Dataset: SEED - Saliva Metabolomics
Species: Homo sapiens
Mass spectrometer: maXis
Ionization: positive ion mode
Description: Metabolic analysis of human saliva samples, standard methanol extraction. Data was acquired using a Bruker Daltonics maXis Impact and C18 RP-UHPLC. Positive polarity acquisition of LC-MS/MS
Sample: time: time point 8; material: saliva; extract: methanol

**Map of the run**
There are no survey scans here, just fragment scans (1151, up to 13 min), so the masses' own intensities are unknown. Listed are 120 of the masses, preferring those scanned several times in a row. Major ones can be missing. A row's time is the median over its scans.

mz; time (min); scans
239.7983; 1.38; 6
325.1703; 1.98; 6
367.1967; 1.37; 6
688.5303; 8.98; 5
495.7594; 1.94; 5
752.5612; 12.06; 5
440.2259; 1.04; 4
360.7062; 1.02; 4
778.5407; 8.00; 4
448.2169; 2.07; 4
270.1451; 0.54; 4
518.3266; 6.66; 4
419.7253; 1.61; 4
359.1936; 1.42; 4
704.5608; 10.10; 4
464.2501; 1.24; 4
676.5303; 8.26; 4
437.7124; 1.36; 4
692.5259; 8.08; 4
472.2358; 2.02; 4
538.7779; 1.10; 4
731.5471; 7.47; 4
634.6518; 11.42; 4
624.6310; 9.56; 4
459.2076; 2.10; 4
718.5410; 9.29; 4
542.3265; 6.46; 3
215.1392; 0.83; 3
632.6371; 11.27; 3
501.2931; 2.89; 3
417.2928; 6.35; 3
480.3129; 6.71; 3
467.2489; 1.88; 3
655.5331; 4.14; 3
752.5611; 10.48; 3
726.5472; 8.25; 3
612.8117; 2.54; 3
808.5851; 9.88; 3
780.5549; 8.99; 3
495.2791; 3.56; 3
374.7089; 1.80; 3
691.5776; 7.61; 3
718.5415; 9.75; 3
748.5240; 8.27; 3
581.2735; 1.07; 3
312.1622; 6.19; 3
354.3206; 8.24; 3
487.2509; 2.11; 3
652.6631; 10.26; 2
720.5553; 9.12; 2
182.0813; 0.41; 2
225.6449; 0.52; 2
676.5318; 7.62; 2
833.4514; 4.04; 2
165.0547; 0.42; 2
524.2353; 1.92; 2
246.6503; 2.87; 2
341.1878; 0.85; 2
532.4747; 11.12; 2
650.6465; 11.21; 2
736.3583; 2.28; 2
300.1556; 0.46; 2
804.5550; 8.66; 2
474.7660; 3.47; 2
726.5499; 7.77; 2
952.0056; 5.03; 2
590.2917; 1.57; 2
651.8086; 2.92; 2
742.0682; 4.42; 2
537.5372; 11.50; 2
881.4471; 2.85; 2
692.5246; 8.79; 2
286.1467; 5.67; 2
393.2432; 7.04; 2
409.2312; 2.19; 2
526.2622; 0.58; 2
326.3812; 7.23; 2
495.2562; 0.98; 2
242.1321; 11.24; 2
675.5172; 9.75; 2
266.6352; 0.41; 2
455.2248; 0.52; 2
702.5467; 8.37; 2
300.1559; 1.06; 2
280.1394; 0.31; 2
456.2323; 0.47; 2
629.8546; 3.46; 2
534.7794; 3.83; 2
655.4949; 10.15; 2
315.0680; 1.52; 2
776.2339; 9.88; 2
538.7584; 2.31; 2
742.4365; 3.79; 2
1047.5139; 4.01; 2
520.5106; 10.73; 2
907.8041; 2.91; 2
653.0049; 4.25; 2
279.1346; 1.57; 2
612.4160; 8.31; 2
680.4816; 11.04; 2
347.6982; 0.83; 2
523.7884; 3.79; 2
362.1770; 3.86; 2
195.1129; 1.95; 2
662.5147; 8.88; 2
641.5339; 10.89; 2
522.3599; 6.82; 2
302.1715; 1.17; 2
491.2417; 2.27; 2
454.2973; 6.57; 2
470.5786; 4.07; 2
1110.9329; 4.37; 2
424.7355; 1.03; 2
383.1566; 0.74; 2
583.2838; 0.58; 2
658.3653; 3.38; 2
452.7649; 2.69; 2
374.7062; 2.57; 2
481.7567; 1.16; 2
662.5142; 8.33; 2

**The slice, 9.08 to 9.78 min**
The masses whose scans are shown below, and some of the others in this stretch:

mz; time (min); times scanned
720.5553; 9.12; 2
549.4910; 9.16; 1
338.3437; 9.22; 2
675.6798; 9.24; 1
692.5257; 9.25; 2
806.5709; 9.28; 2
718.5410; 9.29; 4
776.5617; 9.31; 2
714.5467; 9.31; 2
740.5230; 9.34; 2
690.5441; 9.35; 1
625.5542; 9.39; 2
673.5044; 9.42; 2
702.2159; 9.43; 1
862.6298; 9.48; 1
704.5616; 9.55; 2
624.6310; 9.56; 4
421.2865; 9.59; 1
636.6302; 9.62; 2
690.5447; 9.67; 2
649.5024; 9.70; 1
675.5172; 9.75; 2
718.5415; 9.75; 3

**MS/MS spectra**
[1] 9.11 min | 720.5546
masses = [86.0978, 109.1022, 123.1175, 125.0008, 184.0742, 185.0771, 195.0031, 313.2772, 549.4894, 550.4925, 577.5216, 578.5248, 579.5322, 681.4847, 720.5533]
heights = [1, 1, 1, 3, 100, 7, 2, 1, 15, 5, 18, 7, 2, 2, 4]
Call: PC 31:0, C39H78NO8P, [M+H]+; phosphatidylcholine by its class-specific fragments. Only the total of carbons and double bonds is known.
Peak formulas, by exact mass: 184.0742 C5H15NO4P+; 549.4894 C35H65O4+; 577.5216 C37H69O4+

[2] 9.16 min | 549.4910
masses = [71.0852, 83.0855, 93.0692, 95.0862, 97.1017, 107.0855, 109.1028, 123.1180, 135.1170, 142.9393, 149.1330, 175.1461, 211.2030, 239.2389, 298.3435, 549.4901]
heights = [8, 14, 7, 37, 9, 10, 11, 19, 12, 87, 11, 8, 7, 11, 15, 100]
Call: The ion is C35H65O4+. Estimated probability 0.94. Class: Glycerolipids. This scan alone may not settle the call.
Peak formulas, by exact mass: 71.0852 C5H11+; 83.0855 C6H11+; 93.0692 C7H9+; 95.0862 C7H11+; 97.1017 C7H13+; 107.0855 C8H11+; 109.1028 C8H13+; 123.1180 C9H15+; 135.1170 C10H15+; 149.1330 C11H17+; 239.2389 C16H31O+; 549.4901 C35H65O4+ precursor

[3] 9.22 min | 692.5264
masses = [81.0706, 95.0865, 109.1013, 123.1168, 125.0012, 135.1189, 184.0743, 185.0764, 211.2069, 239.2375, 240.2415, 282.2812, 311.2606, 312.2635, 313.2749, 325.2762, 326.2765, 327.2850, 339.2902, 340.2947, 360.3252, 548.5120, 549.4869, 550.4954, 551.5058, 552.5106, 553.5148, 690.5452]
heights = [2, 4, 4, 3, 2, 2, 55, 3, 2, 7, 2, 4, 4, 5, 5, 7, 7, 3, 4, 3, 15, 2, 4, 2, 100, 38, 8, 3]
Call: The ion is C37H75NO8P+. Estimated probability 0.96. Class: Glycerophospholipids. This scan alone may not settle the call.
Peak formulas, by exact mass: 109.1013 C8H13+; 239.2375 C16H31O+; 282.2812 C18H36NO+; 313.2749 C19H37O3+; 325.2762 C20H37O3+; 360.3252 C24H42NO+; 551.5058 C35H67O4+ (loss of C2H8NO4P)

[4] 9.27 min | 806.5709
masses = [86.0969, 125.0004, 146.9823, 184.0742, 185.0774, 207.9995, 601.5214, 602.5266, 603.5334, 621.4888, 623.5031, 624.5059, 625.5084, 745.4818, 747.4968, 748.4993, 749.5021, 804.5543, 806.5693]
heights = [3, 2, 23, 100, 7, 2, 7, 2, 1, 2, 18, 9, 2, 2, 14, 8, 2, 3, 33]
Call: Likely formula C46H80NO8P ([M+H]+, ion C46H81NO8P+). Estimated probability 0.95. Class: Glycerophospholipids.
Peak formulas, by exact mass: 601.5214 C39H69O4+; 747.4968 C43H72O8P+ (loss of C3H9N); 748.4993 C42H71NO8P+ (loss of C4H10); 806.5693 C46H81NO8P+ precursor

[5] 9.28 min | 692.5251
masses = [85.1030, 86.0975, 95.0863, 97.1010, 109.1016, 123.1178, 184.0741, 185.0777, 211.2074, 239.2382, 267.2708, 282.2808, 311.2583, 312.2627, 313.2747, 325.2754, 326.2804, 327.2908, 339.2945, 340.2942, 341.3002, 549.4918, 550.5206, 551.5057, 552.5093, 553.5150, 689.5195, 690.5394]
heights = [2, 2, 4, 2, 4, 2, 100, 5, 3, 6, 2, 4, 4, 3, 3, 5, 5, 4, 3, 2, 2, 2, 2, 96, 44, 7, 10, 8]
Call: The ion is C37H75NO8P+. Estimated probability 1.00. Class: Glycerophospholipids.
Peak formulas, by exact mass: 109.1016 C8H13+; 184.0741 C5H15NO4P+; 239.2382 C16H31O+; 282.2808 C18H36NO+; 325.2754 C20H37O3+; 551.5057 C35H67O4+ (loss of C2H8NO4P)

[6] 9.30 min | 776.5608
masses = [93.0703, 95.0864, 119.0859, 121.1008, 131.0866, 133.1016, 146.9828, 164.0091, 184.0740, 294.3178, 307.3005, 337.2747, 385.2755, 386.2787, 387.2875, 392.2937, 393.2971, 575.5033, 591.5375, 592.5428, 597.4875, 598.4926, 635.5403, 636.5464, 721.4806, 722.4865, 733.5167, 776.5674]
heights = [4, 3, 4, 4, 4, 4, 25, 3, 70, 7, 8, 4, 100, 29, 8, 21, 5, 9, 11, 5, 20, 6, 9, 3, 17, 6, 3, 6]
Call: The ion is C45H79NO7P+. Estimated probability 0.97. Class: Glycerophospholipids. This scan alone may not settle the call.
Peak formulas, by exact mass: 121.1008 C9H13+; 184.0740 C5H15NO4P+; 294.3178 C20H40N+; 307.3005 C21H39O+; 337.2747 C21H37O3+; 387.2875 C25H39O3+; 591.5375 C38H71O4+ (loss of C7H8NO3P); 776.5674 C45H79NO7P+ precursor

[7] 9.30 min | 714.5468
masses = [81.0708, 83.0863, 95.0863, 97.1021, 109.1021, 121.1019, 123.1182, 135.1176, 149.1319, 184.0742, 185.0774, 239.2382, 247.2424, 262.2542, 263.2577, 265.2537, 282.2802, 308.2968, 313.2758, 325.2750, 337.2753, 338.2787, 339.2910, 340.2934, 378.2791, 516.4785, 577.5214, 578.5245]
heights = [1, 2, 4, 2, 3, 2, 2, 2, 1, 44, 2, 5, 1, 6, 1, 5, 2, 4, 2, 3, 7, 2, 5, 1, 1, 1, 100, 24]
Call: Formula candidates: C40H77NO7P+, score 0.34.

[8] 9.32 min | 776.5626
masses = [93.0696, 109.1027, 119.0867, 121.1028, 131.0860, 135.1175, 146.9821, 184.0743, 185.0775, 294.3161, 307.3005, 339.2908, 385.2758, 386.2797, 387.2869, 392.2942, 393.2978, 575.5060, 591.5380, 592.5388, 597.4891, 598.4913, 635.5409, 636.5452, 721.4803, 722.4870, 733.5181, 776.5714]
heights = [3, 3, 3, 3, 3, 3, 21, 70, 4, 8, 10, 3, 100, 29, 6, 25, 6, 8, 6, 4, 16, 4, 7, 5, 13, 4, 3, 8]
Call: The ion is C45H79NO7P+. Estimated probability 1.00. Class: Glycerophospholipids.
Peak formulas, by exact mass: 294.3161 C20H40N+; 307.3005 C21H39O+; 575.5060 C37H67O4+; 591.5380 C38H71O4+ (loss of C7H8NO3P)

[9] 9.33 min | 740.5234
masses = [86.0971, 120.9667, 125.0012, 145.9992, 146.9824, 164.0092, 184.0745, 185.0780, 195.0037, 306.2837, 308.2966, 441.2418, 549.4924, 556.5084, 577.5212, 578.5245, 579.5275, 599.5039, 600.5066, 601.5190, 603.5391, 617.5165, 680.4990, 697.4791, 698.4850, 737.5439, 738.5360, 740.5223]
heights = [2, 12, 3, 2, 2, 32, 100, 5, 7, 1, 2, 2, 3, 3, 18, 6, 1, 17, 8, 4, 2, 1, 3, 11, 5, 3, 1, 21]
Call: Tentative composition C39H76NNaO8P+. Estimated probability 0.81. Class: Glycerophospholipids.
Peak formulas, by exact mass: 164.0092 C2H8NNaO4P+; 195.0037 C3H9NaO6P+; 599.5039 C37H68NaO4+ (loss of C2H8NO4P); 601.5190 C37H70NaO4+ (loss of C2H6NO4P); 697.4791 C37H71NaO8P+ (loss of C2H5N); 740.5223 C39H76NNaO8P+ precursor

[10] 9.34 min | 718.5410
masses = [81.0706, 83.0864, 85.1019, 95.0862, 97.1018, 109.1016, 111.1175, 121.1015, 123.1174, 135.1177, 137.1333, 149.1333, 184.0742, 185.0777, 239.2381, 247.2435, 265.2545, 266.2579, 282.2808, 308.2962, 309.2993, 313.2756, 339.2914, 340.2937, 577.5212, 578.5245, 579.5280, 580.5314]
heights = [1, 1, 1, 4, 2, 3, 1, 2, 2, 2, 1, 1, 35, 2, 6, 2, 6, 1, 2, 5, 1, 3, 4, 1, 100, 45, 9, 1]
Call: The ion is C39H77NO8P+. Estimated probability 1.00. Class: Glycerophospholipids.
Peak formulas, by exact mass: 184.0742 C5H15NO4P+; 239.2381 C16H31O+; 265.2545 C18H33O+; 308.2962 C20H38NO+; 577.5212 C37H69O4+ (loss of C2H8NO4P)

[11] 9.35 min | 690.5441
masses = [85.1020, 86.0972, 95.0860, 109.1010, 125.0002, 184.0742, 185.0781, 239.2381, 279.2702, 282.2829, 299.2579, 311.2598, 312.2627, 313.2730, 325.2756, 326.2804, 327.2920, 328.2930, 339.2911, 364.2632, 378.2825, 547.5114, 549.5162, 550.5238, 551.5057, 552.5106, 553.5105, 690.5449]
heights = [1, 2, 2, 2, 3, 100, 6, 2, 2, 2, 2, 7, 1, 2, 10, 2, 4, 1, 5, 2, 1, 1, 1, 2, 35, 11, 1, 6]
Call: ether phosphatidylcholine; PC O-30:1; C38H76NO7P; [M+H]+.
Peak formulas, by exact mass: 184.0742 C5H15NO4P+; 311.2598 C19H35O3+; 325.2756 C20H37O3+; 327.2920 C20H39O3+; 339.2911 C21H39O3+; 551.5057 C35H67O4+ (loss of C3H10NO3P); 690.5449 C38H77NO7P+ precursor

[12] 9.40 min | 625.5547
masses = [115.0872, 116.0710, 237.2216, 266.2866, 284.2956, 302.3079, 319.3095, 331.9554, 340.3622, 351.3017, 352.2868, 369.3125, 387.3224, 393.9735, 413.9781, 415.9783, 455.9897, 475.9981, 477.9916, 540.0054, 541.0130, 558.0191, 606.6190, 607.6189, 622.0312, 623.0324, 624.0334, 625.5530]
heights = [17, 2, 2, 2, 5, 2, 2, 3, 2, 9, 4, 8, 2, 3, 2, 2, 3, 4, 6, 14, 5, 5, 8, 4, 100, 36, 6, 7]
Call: The ion is C37H73N2O5+. Much of the strong signal is not assigned to this ion.

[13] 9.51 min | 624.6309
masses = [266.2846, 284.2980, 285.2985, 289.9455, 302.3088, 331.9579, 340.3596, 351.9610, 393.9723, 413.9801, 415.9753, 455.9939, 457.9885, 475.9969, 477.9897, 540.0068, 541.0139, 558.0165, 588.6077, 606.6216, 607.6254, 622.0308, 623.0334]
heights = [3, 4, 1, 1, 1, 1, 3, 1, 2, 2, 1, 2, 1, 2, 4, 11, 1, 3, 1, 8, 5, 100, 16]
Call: Tentative composition C40H82NO3+. Much of the strong signal is not assigned to this ion.

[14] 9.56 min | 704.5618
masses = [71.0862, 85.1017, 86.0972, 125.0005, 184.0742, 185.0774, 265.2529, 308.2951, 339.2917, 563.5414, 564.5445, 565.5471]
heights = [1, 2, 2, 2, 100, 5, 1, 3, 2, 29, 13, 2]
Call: Tentative composition C39H79NO7P+. Estimated probability 0.87. Class: Glycerophospholipids.
Peak formulas, by exact mass: 184.0742 C5H15NO4P+; 563.5414 C37H71O3+ (loss of C2H8NO4P)

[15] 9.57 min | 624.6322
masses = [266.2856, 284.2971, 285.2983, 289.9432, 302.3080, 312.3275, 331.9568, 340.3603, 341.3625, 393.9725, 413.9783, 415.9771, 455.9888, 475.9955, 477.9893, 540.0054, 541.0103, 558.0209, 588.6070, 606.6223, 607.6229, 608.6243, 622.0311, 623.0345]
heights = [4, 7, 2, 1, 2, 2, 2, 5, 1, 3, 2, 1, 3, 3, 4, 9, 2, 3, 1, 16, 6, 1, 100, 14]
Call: Tentative composition C40H82NO3+. Much of the strong signal is not assigned to this ion.

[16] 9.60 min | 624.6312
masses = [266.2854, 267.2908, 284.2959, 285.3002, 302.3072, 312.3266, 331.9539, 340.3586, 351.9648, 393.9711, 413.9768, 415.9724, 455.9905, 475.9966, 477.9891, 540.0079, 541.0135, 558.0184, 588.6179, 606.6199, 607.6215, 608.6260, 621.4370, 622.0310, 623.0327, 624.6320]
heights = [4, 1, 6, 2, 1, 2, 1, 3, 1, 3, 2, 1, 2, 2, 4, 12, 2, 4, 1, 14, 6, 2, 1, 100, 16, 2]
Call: Tentative composition C40H82NO3+. Much of the strong signal is not assigned to this ion.

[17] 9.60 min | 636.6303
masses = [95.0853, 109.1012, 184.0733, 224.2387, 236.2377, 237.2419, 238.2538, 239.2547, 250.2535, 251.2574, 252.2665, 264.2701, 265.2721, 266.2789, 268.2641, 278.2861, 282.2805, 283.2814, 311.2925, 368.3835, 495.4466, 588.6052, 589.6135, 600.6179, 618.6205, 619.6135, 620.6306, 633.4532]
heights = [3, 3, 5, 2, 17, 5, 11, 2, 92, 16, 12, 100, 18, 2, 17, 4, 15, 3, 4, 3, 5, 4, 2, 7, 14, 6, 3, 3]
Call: Level 3: Cer 41:1;O2 | C41H81NO3 | [M+H]+.
Peak formulas, by exact mass: 236.2377 C16H30N+; 238.2538 C16H32N+; 250.2535 C17H32N+; 264.2701 C18H34N+; 268.2641 C17H34NO+; 278.2861 C19H36N+; 282.2805 C18H36NO+; 311.2925 C20H39O2+; 618.6205 C41H80NO2+ (loss of H2O)

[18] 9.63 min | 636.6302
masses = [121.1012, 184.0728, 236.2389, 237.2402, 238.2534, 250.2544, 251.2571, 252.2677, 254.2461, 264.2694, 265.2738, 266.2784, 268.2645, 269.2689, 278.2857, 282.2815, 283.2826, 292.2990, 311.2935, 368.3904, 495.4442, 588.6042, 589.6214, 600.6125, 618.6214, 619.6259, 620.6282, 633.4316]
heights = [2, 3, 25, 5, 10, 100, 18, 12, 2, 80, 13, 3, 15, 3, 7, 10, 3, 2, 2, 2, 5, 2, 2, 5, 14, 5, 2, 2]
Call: [M+H]+ of Cer 41:1;O2, C41H81NO3 (rule-based lipid annotation).
Peak formulas, by exact mass: 236.2389 C16H30N+; 238.2534 C16H32N+; 250.2544 C17H32N+; 252.2677 C17H34N+; 264.2694 C18H34N+; 268.2645 C17H34NO+; 278.2857 C19H36N+; 282.2815 C18H36NO+; 600.6125 C41H78NO+ (loss of 2 H2O); 618.6214 C41H80NO2+ (loss of H2O)

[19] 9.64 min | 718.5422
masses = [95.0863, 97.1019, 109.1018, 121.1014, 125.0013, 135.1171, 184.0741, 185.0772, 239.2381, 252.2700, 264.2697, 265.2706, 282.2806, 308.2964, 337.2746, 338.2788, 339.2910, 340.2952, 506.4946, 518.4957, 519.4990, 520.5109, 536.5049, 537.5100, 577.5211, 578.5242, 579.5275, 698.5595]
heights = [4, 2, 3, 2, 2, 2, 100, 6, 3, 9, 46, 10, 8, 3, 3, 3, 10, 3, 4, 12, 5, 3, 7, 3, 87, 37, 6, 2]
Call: The ion is C39H77NO8P+. Estimated probability 1.00. Class: Glycerophospholipids.
Peak formulas, by exact mass: 95.0863 C7H11+; 184.0741 C5H15NO4P+; 252.2700 C17H34N+; 264.2697 C18H34N+; 282.2806 C18H36NO+; 339.2910 C21H39O3+; 518.4957 C34H64NO2+; 536.5049 C34H66NO3+ (loss of C5H11O5P); 577.5211 C37H69O4+ (loss of C2H8NO4P)

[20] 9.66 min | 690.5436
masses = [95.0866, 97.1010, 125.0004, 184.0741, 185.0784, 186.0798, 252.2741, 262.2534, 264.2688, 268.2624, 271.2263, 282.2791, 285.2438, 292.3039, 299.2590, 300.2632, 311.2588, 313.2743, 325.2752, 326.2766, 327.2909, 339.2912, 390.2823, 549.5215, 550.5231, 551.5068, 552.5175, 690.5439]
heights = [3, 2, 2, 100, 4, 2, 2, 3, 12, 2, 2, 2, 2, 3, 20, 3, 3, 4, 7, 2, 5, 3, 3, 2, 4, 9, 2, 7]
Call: Level 3: PC O-30:1 | C38H76NO7P | [M+H]+. Only the total of carbons and double bonds is known.
Peak formulas, by exact mass: 184.0741 C5H15NO4P+; 264.2688 C18H34N+; 299.2590 C18H35O3+; 325.2752 C20H37O3+; 327.2909 C20H39O3+; 550.5231 C35H68NO3+ (loss of C3H9O4P); 551.5068 C35H67O4+ (loss of C3H10NO3P); 690.5439 C38H77NO7P+ precursor

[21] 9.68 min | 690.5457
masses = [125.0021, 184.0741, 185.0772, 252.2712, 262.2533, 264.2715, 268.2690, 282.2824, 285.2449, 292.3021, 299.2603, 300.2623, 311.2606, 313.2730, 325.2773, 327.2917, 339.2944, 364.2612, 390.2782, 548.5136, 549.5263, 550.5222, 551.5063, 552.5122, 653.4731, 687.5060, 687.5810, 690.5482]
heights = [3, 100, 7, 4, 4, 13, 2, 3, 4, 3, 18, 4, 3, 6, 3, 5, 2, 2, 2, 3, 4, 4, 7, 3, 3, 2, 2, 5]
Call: ether phosphatidylcholine; PC O-30:1; C38H76NO7P; [M+H]+. Only the total of carbons and double bonds is known.
Peak formulas, by exact mass: 184.0741 C5H15NO4P+; 252.2712 C17H34N+; 264.2715 C18H34N+; 299.2603 C18H35O3+; 313.2730 C19H37O3+; 327.2917 C20H39O3+; 550.5222 C35H68NO3+ (loss of C3H9O4P); 551.5063 C35H67O4+ (loss of C3H10NO3P); 690.5482 C38H77NO7P+ precursor

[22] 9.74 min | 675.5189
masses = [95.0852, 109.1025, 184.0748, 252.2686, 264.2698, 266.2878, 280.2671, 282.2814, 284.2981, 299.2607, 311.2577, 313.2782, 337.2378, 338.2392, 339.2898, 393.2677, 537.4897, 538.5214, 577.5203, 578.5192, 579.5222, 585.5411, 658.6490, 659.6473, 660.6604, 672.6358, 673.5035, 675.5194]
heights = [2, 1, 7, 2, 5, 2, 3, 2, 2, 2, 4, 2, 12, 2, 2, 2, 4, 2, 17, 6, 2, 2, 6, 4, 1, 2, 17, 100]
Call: Fragments with one fitting formula: 109.1025 C8H13+.

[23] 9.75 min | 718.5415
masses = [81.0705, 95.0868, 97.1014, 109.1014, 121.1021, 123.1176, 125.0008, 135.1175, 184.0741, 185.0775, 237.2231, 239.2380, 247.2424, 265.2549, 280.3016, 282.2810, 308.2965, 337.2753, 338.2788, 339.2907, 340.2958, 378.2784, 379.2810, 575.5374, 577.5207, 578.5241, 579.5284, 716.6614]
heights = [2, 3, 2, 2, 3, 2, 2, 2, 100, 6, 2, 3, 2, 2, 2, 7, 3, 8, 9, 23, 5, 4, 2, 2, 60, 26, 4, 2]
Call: The ion is C39H77NO8P+. Estimated probability 1.00. Class: Glycerophospholipids.
Peak formulas, by exact mass: 184.0741 C5H15NO4P+; 282.2810 C18H36NO+; 337.2753 C21H37O3+; 339.2907 C21H39O3+; 577.5207 C37H69O4+ (loss of C2H8NO4P)

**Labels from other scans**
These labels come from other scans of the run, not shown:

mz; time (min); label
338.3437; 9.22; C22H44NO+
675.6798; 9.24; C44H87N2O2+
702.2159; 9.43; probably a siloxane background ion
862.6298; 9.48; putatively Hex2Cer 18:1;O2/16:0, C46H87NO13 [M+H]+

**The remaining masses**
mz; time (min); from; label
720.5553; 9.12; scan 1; PC 31:0, C39H78NO8P [M+H]+
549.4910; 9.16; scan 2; probably C35H65O4+
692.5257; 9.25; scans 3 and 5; probably C37H75NO8P+
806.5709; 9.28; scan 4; probably C46H80NO8P [M+H]+
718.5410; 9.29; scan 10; C39H77NO8P+
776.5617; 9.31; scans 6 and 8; probably C45H79NO7P+
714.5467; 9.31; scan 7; no label
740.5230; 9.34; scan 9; tentatively C39H76NNaO8P+
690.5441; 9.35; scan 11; PC O-30:1, C38H76NO7P [M+H]+
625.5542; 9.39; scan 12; probably C37H73N2O5+ (the spectrum may be mixed)
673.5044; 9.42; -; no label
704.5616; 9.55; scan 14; tentatively C39H79NO7P+
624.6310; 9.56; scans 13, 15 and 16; tentatively C40H82NO3+ (the spectrum may be mixed)
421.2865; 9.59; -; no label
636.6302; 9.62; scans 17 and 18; Cer 41:1;O2, C41H81NO3 [M+H]+
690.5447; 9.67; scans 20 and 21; PC O-30:1, C38H76NO7P [M+H]+
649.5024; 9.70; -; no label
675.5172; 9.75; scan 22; no label
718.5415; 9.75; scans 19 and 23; C39H77NO8P+